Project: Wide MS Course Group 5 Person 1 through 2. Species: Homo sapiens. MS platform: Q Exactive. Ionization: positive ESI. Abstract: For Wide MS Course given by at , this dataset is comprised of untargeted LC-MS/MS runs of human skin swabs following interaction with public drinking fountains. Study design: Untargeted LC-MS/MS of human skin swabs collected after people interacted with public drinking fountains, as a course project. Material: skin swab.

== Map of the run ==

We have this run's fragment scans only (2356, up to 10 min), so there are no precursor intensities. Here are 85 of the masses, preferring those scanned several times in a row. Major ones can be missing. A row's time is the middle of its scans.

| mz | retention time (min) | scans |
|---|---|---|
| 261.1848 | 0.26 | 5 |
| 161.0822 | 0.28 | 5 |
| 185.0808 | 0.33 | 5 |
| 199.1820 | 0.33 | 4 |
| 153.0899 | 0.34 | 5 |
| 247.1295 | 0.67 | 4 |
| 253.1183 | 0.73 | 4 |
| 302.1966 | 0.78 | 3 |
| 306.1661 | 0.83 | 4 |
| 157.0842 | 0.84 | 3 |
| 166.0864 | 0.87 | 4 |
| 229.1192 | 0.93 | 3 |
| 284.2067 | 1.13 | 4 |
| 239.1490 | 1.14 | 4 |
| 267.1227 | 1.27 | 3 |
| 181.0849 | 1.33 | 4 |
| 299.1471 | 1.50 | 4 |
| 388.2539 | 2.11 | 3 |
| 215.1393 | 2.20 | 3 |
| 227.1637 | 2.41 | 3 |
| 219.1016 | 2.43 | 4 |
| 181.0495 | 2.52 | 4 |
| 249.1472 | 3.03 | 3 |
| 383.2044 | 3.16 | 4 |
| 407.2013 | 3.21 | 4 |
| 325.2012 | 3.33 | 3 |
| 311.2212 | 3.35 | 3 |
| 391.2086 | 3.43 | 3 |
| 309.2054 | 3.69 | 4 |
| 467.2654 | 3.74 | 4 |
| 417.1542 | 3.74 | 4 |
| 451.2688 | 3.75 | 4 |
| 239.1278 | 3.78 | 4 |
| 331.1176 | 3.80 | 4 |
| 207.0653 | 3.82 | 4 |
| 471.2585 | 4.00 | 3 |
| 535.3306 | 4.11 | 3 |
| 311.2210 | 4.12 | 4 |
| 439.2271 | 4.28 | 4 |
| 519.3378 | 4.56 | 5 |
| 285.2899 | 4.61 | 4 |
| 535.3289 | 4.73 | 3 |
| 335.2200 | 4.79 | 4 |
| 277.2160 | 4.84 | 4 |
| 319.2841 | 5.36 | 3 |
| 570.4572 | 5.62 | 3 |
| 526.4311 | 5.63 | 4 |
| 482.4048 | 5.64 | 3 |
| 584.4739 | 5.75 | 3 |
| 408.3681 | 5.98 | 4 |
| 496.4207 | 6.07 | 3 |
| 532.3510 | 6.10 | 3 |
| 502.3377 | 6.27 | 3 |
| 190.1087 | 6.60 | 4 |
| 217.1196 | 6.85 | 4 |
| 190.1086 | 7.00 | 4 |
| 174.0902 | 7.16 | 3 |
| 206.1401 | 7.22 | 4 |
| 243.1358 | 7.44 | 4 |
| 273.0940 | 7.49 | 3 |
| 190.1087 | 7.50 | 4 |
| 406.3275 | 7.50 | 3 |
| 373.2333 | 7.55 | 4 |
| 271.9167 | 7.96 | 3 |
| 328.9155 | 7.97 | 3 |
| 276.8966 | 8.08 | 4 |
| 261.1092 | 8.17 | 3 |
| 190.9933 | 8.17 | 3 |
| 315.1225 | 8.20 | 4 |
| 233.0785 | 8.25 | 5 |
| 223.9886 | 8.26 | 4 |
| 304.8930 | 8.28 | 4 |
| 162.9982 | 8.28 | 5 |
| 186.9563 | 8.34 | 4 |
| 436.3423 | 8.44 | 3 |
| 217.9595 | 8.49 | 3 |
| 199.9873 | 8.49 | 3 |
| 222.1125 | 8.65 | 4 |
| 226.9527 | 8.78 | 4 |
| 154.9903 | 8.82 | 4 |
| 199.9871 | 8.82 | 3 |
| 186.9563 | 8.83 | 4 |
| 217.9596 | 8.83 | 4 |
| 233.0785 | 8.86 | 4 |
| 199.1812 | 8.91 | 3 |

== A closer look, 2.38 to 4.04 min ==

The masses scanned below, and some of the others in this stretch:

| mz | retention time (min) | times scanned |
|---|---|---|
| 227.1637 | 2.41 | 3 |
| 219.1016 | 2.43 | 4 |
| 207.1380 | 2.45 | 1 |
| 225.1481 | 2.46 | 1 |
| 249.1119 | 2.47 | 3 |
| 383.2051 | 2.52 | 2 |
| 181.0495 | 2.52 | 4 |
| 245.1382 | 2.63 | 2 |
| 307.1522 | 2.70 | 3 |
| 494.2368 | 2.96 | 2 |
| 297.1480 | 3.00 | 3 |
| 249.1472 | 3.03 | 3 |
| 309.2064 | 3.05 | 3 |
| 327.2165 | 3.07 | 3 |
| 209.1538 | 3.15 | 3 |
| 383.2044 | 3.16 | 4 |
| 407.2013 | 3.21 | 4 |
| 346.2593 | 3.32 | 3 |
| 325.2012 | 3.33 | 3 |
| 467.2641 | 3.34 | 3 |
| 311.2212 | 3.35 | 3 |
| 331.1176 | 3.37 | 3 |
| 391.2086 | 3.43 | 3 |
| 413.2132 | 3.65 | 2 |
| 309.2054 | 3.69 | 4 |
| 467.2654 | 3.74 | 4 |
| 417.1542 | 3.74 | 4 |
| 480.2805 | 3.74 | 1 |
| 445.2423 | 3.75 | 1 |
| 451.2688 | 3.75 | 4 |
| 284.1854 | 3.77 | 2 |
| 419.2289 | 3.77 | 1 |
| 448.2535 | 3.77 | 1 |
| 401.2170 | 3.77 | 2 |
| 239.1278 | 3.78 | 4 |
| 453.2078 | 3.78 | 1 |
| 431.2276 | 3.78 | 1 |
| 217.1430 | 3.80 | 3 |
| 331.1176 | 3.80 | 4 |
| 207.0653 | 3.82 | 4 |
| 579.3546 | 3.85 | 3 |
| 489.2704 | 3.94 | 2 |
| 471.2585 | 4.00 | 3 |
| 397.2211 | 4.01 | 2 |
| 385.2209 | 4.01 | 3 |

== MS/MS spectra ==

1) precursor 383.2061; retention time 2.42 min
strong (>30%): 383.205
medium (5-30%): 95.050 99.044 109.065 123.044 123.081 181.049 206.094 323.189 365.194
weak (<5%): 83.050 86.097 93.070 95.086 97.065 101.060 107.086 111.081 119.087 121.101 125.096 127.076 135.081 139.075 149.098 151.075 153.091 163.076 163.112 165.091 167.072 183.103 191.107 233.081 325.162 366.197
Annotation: Formula only (level 4): C20H30O7, [M+H]+.
Peak formulas, by exact mass: 383.205 precursor; 365.194 C20H29O6+ (loss of H2O); 206.094 C12H14O3+•; 191.107 C12H15O2+; 181.049 C9H9O4+; 165.091 C10H13O2+; 163.112 C11H15O+; 163.076 C10H11O2+; 153.091 C9H13O2+; 151.075 C9H11O2+; 139.075 C8H11O2+; 135.081 C9H11O+; 127.076 C7H11O2+; 125.096 C8H13O+; 123.044 C7H7O2+; 121.101 C9H13+; 111.081 C7H11O+; 109.065 C7H9O+; 107.086 C8H11+; 101.060 C5H9O2+; 99.044 C5H7O2+; 97.065 C6H9O+; 95.086 C7H11+; 95.050 C6H7O+; 93.070 C7H9+; 83.050 C5H7O+

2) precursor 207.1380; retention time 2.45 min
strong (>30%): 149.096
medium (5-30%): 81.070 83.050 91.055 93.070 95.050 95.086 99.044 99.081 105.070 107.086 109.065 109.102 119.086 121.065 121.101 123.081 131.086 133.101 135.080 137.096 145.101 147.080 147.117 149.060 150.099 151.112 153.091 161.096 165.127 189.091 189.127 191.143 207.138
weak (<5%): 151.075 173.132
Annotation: Ion formula C13H19O2+; adduct and structure open. Possibly formed in the source.
Peak formulas, by exact mass: 207.138 precursor; 189.127 C13H17O+ (loss of H2O); 165.127 C11H17O+ (loss of C2H2O); 161.096 C11H13O+ (loss of C2H6O); 153.091 C9H13O2+ (loss of C4H6); 151.112 C10H15O+ (loss of C3H4O); 151.075 C9H11O2+ (loss of C4H8); 149.096 C10H13O+ (loss of C3H6O); 149.060 C9H9O2+ (loss of C4H10); 147.117 C11H15+ (loss of C2H4O2); 147.080 C10H11O+ (loss of C3H8O); 145.101 C11H13+ (loss of C2H6O2); 137.096 C9H13O+ (loss of C4H6O); 135.080 C9H11O+ (loss of C4H8O); 133.101 C10H13+ (loss of C3H6O2); 131.086 C10H11+ (loss of C3H8O2); 121.101 C9H13+ (loss of C4H6O2); 121.065 C8H9O+ (loss of C5H10O); 119.086 C9H11+ (loss of C4H8O2); 109.102 C8H13+ (loss of C5H6O2); 109.065 C7H9O+ (loss of C6H10O); 107.086 C8H11+; 105.070 C8H9+; 99.081 C6H11O+; 99.044 C5H7O2+; 95.086 C7H11+; 95.050 C6H7O+; 93.070 C7H9+; 91.055 C7H7+; 83.050 C5H7O+; 81.070 C6H9+

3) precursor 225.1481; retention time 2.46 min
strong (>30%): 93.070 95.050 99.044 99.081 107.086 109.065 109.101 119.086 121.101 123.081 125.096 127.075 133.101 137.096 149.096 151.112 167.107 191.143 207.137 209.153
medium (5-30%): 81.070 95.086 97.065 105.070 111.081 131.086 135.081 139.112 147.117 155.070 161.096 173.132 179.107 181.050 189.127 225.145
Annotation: C13H21O3+; most likely C13H20O3 as [M+H]+. No structure assigned.
Peak formulas, by exact mass: 207.137 C13H19O2+ (loss of H2O); 189.127 C13H17O+ (loss of 2 H2O); 179.107 C11H15O2+ (loss of C2H6O); 167.107 C10H15O2+ (loss of C3H6O); 161.096 C11H13O+; 155.070 C8H11O3+ (loss of C5H10); 151.112 C10H15O+ (loss of C3H6O2); 149.096 C10H13O+ (loss of C3H8O2); 147.117 C11H15+ (loss of C2H6O3); 139.112 C9H15O+ (loss of C4H6O2); 137.096 C9H13O+ (loss of C4H8O2); 135.081 C9H11O+ (loss of C4H10O2); 133.101 C10H13+ (loss of C3H8O3); 131.086 C10H11+; 127.075 C7H11O2+ (loss of C6H10O); 125.096 C8H13O+; 121.101 C9H13+; 119.086 C9H11+; 111.081 C7H11O+; 109.101 C8H13+; 109.065 C7H9O+; 107.086 C8H11+; 105.070 C8H9+; 99.081 C6H11O+; 99.044 C5H7O2+; 97.065 C6H9O+; 95.086 C7H11+; 95.050 C6H7O+; 93.070 C7H9+; 81.070 C6H9+

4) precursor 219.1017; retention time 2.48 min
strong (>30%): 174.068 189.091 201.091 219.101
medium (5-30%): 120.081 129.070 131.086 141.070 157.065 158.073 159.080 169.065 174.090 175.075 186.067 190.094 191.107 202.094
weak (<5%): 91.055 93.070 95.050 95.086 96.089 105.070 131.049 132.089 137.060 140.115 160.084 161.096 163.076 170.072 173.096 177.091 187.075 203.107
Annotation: Precursor ion composition C13H15O3+; no structure assigned.
Peak formulas, by exact mass: 219.101 precursor; 201.091 C13H13O2+ (loss of H2O); 191.107 C12H15O2+ (loss of CO); 189.091 C12H13O2+ (loss of CH2O); 186.067 C12H10O2+•; 175.075 C11H11O2+ (loss of C2H4O); 174.068 C11H10O2+•; 169.065 C12H9O+; 161.096 C11H13O+ (loss of C2H2O2); 159.080 C11H11O+ (loss of C2H4O2); 157.065 C11H9O+ (loss of C2H6O2); 141.070 C11H9+ (loss of C2H6O3); 131.086 C10H11+ (loss of C3H4O3); 129.070 C10H9+ (loss of C3H6O3); 105.070 C8H9+; 95.086 C7H11+

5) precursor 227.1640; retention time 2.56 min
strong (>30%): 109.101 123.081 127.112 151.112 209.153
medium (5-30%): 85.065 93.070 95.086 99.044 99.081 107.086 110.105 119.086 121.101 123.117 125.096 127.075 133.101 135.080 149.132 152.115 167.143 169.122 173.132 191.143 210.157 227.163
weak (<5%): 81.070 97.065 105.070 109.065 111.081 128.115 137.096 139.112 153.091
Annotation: Ion formula C13H23O3+; adduct and structure open.
Peak formulas, by exact mass: 227.163 precursor; 209.153 C13H21O2+ (loss of H2O); 191.143 C13H19O+ (loss of 2 H2O); 173.132 C13H17+ (loss of 3 H2O); 169.122 C10H17O2+ (loss of C3H6O); 167.143 C11H19O+ (loss of C2H4O2); 153.091 C9H13O2+ (loss of C4H10O); 151.112 C10H15O+ (loss of C3H8O2); 149.132 C11H17+ (loss of C2H6O3); 137.096 C9H13O+ (loss of C4H10O2); 133.101 C10H13+; 127.112 C8H15O+; 127.075 C7H11O2+; 125.096 C8H13O+; 123.117 C9H15+; 121.101 C9H13+; 119.086 C9H11+; 109.101 C8H13+; 107.086 C8H11+; 99.081 C6H11O+; 99.044 C5H7O2+; 95.086 C7H11+; 93.070 C7H9+; 85.065 C5H9O+; 81.070 C6H9+

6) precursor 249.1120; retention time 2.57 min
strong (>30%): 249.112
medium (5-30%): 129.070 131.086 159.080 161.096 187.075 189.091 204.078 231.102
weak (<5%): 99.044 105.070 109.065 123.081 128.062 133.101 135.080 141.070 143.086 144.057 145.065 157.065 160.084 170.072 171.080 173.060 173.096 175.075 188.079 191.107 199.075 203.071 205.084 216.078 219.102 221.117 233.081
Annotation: Ion formula C14H17O4+; adduct and structure open.
Peak formulas, by exact mass: 249.112 precursor; 233.081 C13H13O4+ (loss of CH4); 231.102 C14H15O3+ (loss of H2O); 221.117 C13H17O3+ (loss of CO); 219.102 C13H15O3+ (loss of CH2O); 216.078 C13H12O3+•; 204.078 C12H12O3+•; 203.071 C12H11O3+ (loss of C2H6O); 199.075 C13H11O2+; 191.107 C12H15O2+ (loss of C2H2O2); 189.091 C12H13O2+ (loss of C2H4O2); 187.075 C12H11O2+ (loss of C2H6O2); 175.075 C11H11O2+ (loss of C3H6O2); 173.096 C12H13O+ (loss of C2H4O3); 173.060 C11H9O2+ (loss of C3H8O2); 171.080 C12H11O+ (loss of C2H6O3); 170.072 C12H10O+•; 161.096 C11H13O+ (loss of C3H4O3); 159.080 C11H11O+ (loss of C3H6O3); 157.065 C11H9O+ (loss of C3H8O3); 145.065 C10H9O+; 144.057 C10H8O+•; 143.086 C11H11+; 141.070 C11H9+; 135.080 C9H11O+; 133.101 C10H13+; 131.086 C10H11+; 129.070 C10H9+; 109.065 C7H9O+; 105.070 C8H9+; 99.044 C5H7O2+

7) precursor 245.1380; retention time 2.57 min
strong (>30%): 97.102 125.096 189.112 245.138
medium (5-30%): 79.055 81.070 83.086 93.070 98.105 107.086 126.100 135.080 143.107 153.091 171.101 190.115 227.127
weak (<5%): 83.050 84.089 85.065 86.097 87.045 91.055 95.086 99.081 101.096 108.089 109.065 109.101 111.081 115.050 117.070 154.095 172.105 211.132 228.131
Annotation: Ion formula C12H21O5+; adduct and structure open.
Peak formulas, by exact mass: 245.138 precursor; 227.127 C12H19O4+ (loss of H2O); 189.112 C9H17O4+ (loss of C3H4O); 171.101 C9H15O3+ (loss of C3H6O2); 153.091 C9H13O2+ (loss of C3H8O3); 143.107 C8H15O2+; 135.080 C9H11O+; 125.096 C8H13O+; 109.101 C8H13+; 107.086 C8H11+; 97.102 C7H13+; 93.070 C7H9+; 83.086 C6H11+; 81.070 C6H9+; 79.055 C6H7+

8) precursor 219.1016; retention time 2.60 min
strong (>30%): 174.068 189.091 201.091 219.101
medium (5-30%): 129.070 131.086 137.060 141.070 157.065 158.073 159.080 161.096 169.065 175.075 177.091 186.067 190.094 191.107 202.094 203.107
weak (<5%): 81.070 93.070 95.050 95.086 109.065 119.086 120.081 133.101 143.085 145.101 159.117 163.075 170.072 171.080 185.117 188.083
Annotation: Ion formula C13H15O3+; adduct and structure open.
Peak formulas, by exact mass: 219.101 precursor; 201.091 C13H13O2+ (loss of H2O); 191.107 C12H15O2+ (loss of CO); 189.091 C12H13O2+ (loss of CH2O); 186.067 C12H10O2+•; 177.091 C11H13O2+ (loss of C2H2O); 175.075 C11H11O2+ (loss of C2H4O); 174.068 C11H10O2+•; 171.080 C12H11O+ (loss of CH4O2); 169.065 C12H9O+; 163.075 C10H11O2+ (loss of C3H4O); 161.096 C11H13O+ (loss of C2H2O2); 159.080 C11H11O+ (loss of C2H4O2); 157.065 C11H9O+ (loss of C2H6O2); 143.085 C11H11+ (loss of C2H4O3); 141.070 C11H9+ (loss of C2H6O3); 137.060 C8H9O2+ (loss of C5H6O); 131.086 C10H11+ (loss of C3H4O3); 129.070 C10H9+ (loss of C3H6O3); 109.065 C7H9O+

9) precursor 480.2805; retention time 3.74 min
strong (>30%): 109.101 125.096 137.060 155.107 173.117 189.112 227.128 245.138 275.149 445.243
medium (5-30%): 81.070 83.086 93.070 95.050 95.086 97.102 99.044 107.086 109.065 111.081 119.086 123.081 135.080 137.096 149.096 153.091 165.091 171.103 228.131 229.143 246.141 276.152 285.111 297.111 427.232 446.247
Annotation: Tentative composition C22H42NO10+.
Peak formulas, by exact mass: 445.243 C22H37O9+ (loss of H2O + NH3); 427.232 C22H35O8+ (loss of 2 H2O + NH3); 275.149 C13H23O6+; 245.138 C12H21O5+; 229.143 C12H21O4+; 227.128 C12H19O4+; 189.112 C9H17O4+; 173.117 C9H17O3+; 165.091 C10H13O2+; 155.107 C9H15O2+; 153.091 C9H13O2+; 149.096 C10H13O+; 137.096 C9H13O+; 137.060 C8H9O2+; 135.080 C9H11O+; 125.096 C8H13O+; 119.086 C9H11+; 111.081 C7H11O+; 109.101 C8H13+; 109.065 C7H9O+; 107.086 C8H11+; 99.044 C5H7O2+; 97.102 C7H13+; 95.086 C7H11+; 95.050 C6H7O+; 93.070 C7H9+; 83.086 C6H11+; 81.070 C6H9+

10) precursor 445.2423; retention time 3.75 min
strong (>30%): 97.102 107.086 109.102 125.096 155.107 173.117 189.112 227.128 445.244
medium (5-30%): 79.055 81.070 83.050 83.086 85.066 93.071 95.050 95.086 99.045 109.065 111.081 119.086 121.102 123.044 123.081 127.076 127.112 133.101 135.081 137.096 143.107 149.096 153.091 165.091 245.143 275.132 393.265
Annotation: C22H37O9+; most likely C22H36O9 as [M+H]+. No structure assigned.
Peak formulas, by exact mass: 445.244 precursor; 227.128 C12H19O4+; 189.112 C9H17O4+; 173.117 C9H17O3+; 165.091 C10H13O2+; 155.107 C9H15O2+; 153.091 C9H13O2+; 149.096 C10H13O+; 143.107 C8H15O2+; 137.096 C9H13O+; 135.081 C9H11O+; 133.101 C10H13+; 127.112 C8H15O+; 127.076 C7H11O2+; 125.096 C8H13O+; 123.044 C7H7O2+; 121.102 C9H13+; 119.086 C9H11+; 111.081 C7H11O+; 109.102 C8H13+; 109.065 C7H9O+; 107.086 C8H11+; 99.045 C5H7O2+; 97.102 C7H13+; 95.086 C7H11+; 95.050 C6H7O+; 83.086 C6H11+; 83.050 C5H7O+; 81.070 C6H9+; 79.055 C6H7+

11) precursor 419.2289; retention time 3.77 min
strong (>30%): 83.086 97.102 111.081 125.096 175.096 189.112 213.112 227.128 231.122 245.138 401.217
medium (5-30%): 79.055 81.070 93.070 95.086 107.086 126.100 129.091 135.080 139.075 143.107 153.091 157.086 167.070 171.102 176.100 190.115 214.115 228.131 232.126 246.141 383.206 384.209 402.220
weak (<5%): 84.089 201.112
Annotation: Tentative composition C20H35O9+.
Peak formulas, by exact mass: 401.217 C20H33O8+ (loss of H2O); 383.206 C20H31O7+ (loss of 2 H2O); 245.138 C12H21O5+; 231.122 C11H19O5+; 227.128 C12H19O4+; 213.112 C11H17O4+; 201.112 C10H17O4+; 189.112 C9H17O4+; 175.096 C8H15O4+; 171.102 C9H15O3+; 167.070 C9H11O3+; 157.086 C8H13O3+; 153.091 C9H13O2+; 143.107 C8H15O2+; 139.075 C8H11O2+; 135.080 C9H11O+; 129.091 C7H13O2+; 125.096 C8H13O+; 111.081 C7H11O+; 107.086 C8H11+; 97.102 C7H13+; 95.086 C7H11+; 93.070 C7H9+; 83.086 C6H11+; 81.070 C6H9+; 79.055 C6H7+

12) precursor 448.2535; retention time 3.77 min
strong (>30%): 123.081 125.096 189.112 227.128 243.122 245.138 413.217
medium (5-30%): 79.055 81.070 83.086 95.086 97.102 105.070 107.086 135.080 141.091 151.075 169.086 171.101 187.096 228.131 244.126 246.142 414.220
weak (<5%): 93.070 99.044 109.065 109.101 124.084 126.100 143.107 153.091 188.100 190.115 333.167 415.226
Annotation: Tentative composition C21H38NO9+.
Peak formulas, by exact mass: 413.217 C21H33O8+ (loss of H2O + NH3); 245.138 C12H21O5+; 243.122 C12H19O5+; 227.128 C12H19O4+; 189.112 C9H17O4+; 187.096 C9H15O4+; 171.101 C9H15O3+; 169.086 C9H13O3+; 153.091 C9H13O2+; 151.075 C9H11O2+; 141.091 C8H13O2+; 135.080 C9H11O+; 125.096 C8H13O+; 109.101 C8H13+; 107.086 C8H11+; 105.070 C8H9+; 97.102 C7H13+; 95.086 C7H11+; 93.070 C7H9+; 83.086 C6H11+; 81.070 C6H9+; 79.055 C6H7+

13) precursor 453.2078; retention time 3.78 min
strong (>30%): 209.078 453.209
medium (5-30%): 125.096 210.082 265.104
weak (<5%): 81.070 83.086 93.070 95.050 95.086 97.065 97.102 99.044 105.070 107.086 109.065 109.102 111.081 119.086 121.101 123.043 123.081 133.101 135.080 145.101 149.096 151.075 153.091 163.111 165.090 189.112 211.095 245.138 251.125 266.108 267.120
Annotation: C21H34NaO9+; most likely C21H34O9 as [M+Na]+. No structure assigned.
Peak formulas, by exact mass: 453.209 precursor; 267.120 C12H20NaO5+; 265.104 C12H18NaO5+; 211.095 C9H16NaO4+; 209.078 C9H14NaO4+; 189.112 C9H17O4+; 125.096 C8H13O+; 107.086 C8H11+; 97.102 C7H13+; 95.086 C7H11+; 81.070 C6H9+

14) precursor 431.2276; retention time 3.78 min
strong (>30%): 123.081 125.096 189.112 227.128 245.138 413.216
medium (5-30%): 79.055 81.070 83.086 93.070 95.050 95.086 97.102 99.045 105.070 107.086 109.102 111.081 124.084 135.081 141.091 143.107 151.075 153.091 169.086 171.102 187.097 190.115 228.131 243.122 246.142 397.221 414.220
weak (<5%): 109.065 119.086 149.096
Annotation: Elutes with scan 13, and together they fit one molecule, C21H34O9, as [M+Na]+ there and [M+H]+ here. The ion is then C21H35O9+.
Peak formulas, by exact mass: 413.216 C21H33O8+ (loss of H2O); 245.138 C12H21O5+; 243.122 C12H19O5+; 227.128 C12H19O4+; 189.112 C9H17O4+; 187.097 C9H15O4+; 171.102 C9H15O3+; 169.086 C9H13O3+; 153.091 C9H13O2+; 151.075 C9H11O2+; 149.096 C10H13O+; 143.107 C8H15O2+; 141.091 C8H13O2+; 135.081 C9H11O+; 125.096 C8H13O+; 119.086 C9H11+; 111.081 C7H11O+; 109.102 C8H13+; 109.065 C7H9O+; 107.086 C8H11+; 105.070 C8H9+; 99.045 C5H7O2+; 97.102 C7H13+; 95.086 C7H11+; 95.050 C6H7O+; 93.070 C7H9+; 83.086 C6H11+; 81.070 C6H9+; 79.055 C6H7+

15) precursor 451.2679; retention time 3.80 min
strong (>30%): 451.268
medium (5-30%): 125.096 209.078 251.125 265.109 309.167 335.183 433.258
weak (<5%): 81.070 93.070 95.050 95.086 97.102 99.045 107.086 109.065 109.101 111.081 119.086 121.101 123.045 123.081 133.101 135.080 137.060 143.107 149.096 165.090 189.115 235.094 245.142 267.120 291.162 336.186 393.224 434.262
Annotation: Neutral losses: H2O to 433.258. Small ions: 133.101 C10H13+, 123.045 C7H7O2+, 121.101 C9H13+, 119.086 C9H11+, 111.081 C7H11O+, 109.101 C8H13+, 109.065 C7H9O+, 107.086 C8H11+, 99.045 C5H7O2+, 97.102 C7H13+, 95.086 C7H11+, 95.050 C6H7O+, 93.070 C7H9+, 81.070 C6H9+. Ranked ion formulas (unconfirmed): C23H40NaO7+, score 0.29; C24H36N4NaO3+, score 0.08.

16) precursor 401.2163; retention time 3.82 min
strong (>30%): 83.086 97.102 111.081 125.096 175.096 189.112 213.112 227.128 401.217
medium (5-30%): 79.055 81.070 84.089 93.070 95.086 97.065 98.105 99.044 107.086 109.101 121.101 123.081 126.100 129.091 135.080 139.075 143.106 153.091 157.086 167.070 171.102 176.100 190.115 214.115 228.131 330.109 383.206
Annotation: Tentative composition C20H33O8+.
Peak formulas, by exact mass: 401.217 precursor; 383.206 C20H31O7+ (loss of H2O); 227.128 C12H19O4+; 213.112 C11H17O4+; 189.112 C9H17O4+; 175.096 C8H15O4+; 171.102 C9H15O3+; 167.070 C9H11O3+; 157.086 C8H13O3+; 153.091 C9H13O2+; 143.106 C8H15O2+; 139.075 C8H11O2+; 135.080 C9H11O+; 129.091 C7H13O2+; 125.096 C8H13O+; 121.101 C9H13+; 111.081 C7H11O+; 109.101 C8H13+; 107.086 C8H11+; 99.044 C5H7O2+; 97.102 C7H13+; 97.065 C6H9O+; 95.086 C7H11+; 93.070 C7H9+; 83.086 C6H11+; 81.070 C6H9+; 79.055 C6H7+

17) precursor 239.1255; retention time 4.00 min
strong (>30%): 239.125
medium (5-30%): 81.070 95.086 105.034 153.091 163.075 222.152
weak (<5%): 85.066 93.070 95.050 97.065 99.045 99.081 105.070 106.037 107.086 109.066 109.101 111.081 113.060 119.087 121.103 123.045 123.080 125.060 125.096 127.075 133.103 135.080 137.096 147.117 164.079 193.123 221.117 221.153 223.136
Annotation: C11H20NaO4+; most likely C11H20O4 as [M+Na]+. No structure assigned. This ion alone may not settle the call.
Peak formulas, by exact mass: 239.125 precursor; 153.091 C9H13O2+; 147.117 C11H15+; 137.096 C9H13O+; 135.080 C9H11O+; 127.075 C7H11O2+; 125.096 C8H13O+; 125.060 C7H9O2+; 123.045 C7H7O2+; 113.060 C6H9O2+; 111.081 C7H11O+; 109.101 C8H13+; 107.086 C8H11+; 105.070 C8H9+; 105.034 C7H5O+; 99.081 C6H11O+; 99.045 C5H7O2+; 97.065 C6H9O+; 95.086 C7H11+; 95.050 C6H7O+; 93.070 C7H9+; 81.070 C6H9+

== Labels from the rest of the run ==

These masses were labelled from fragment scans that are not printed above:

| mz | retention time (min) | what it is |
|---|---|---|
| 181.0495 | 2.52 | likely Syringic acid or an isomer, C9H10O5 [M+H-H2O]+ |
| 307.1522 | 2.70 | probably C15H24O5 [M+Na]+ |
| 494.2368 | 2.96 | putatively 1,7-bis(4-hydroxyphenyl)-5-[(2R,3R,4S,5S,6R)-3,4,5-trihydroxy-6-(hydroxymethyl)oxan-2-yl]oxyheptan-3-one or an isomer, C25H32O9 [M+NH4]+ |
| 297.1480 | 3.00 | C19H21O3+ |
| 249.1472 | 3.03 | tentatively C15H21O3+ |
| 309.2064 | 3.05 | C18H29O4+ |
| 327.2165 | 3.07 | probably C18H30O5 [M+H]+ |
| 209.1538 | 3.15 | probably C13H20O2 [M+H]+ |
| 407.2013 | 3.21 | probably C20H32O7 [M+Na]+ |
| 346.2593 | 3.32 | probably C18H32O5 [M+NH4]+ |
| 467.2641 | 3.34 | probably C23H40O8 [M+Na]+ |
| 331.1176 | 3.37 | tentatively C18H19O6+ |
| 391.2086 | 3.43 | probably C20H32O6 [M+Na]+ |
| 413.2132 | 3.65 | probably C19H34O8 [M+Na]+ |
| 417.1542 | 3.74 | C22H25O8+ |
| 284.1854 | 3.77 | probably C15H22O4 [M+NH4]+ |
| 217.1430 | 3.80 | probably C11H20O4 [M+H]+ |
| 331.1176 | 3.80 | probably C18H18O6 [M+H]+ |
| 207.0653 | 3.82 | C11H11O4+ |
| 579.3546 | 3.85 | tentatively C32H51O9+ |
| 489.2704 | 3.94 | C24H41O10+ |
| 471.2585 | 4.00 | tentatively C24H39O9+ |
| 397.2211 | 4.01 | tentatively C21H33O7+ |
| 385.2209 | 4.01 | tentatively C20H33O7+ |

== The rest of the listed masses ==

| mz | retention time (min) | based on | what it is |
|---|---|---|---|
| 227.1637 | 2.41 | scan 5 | C13H23O3+ |
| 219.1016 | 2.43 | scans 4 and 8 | C13H15O3+ |
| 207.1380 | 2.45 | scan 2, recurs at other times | C13H19O2+ (perhaps background, or a peak's tail) |
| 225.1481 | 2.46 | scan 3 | probably C13H20O3 [M+H]+ |
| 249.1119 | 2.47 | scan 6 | C14H17O4+ |
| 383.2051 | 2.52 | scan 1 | probably C20H30O7 [M+H]+ |
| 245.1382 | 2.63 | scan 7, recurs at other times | C12H21O5+ (perhaps background, or a peak's tail) |
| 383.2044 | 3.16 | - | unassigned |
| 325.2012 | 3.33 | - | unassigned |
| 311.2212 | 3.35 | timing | probably [M+H-H2O]+ of the molecule that gives 346.2593 (C18H32O5) |
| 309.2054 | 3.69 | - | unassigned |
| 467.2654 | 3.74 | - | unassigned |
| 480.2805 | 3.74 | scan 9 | tentatively C22H42NO10+ |
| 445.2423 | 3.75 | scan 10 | probably C22H36O9 [M+H]+ |
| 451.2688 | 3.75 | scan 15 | unassigned |
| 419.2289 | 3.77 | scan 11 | tentatively C20H35O9+ |
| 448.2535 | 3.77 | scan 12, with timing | probably [M+NH4]+ of the molecule that gives 453.2078 (C21H34O9) |
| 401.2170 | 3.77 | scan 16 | tentatively C20H33O8+ |
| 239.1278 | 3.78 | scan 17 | probably C11H20O4 [M+Na]+ |
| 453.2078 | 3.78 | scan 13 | probably C21H34O9 [M+Na]+ |
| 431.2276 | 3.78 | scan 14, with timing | probably [M+H]+ of the molecule that gives 453.2078 (C21H34O9) |

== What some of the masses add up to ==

- At 3.32 min, 2 masses probably come from one molecule, C18H32O5: 346.2593 [M+NH4]+ and 311.2212 [M+H-H2O]+.
- At 3.78 min, 3 masses probably come from one molecule, C21H34O9: 453.2078 [M+Na]+, 431.2276 [M+H]+ and 448.2535 [M+NH4]+.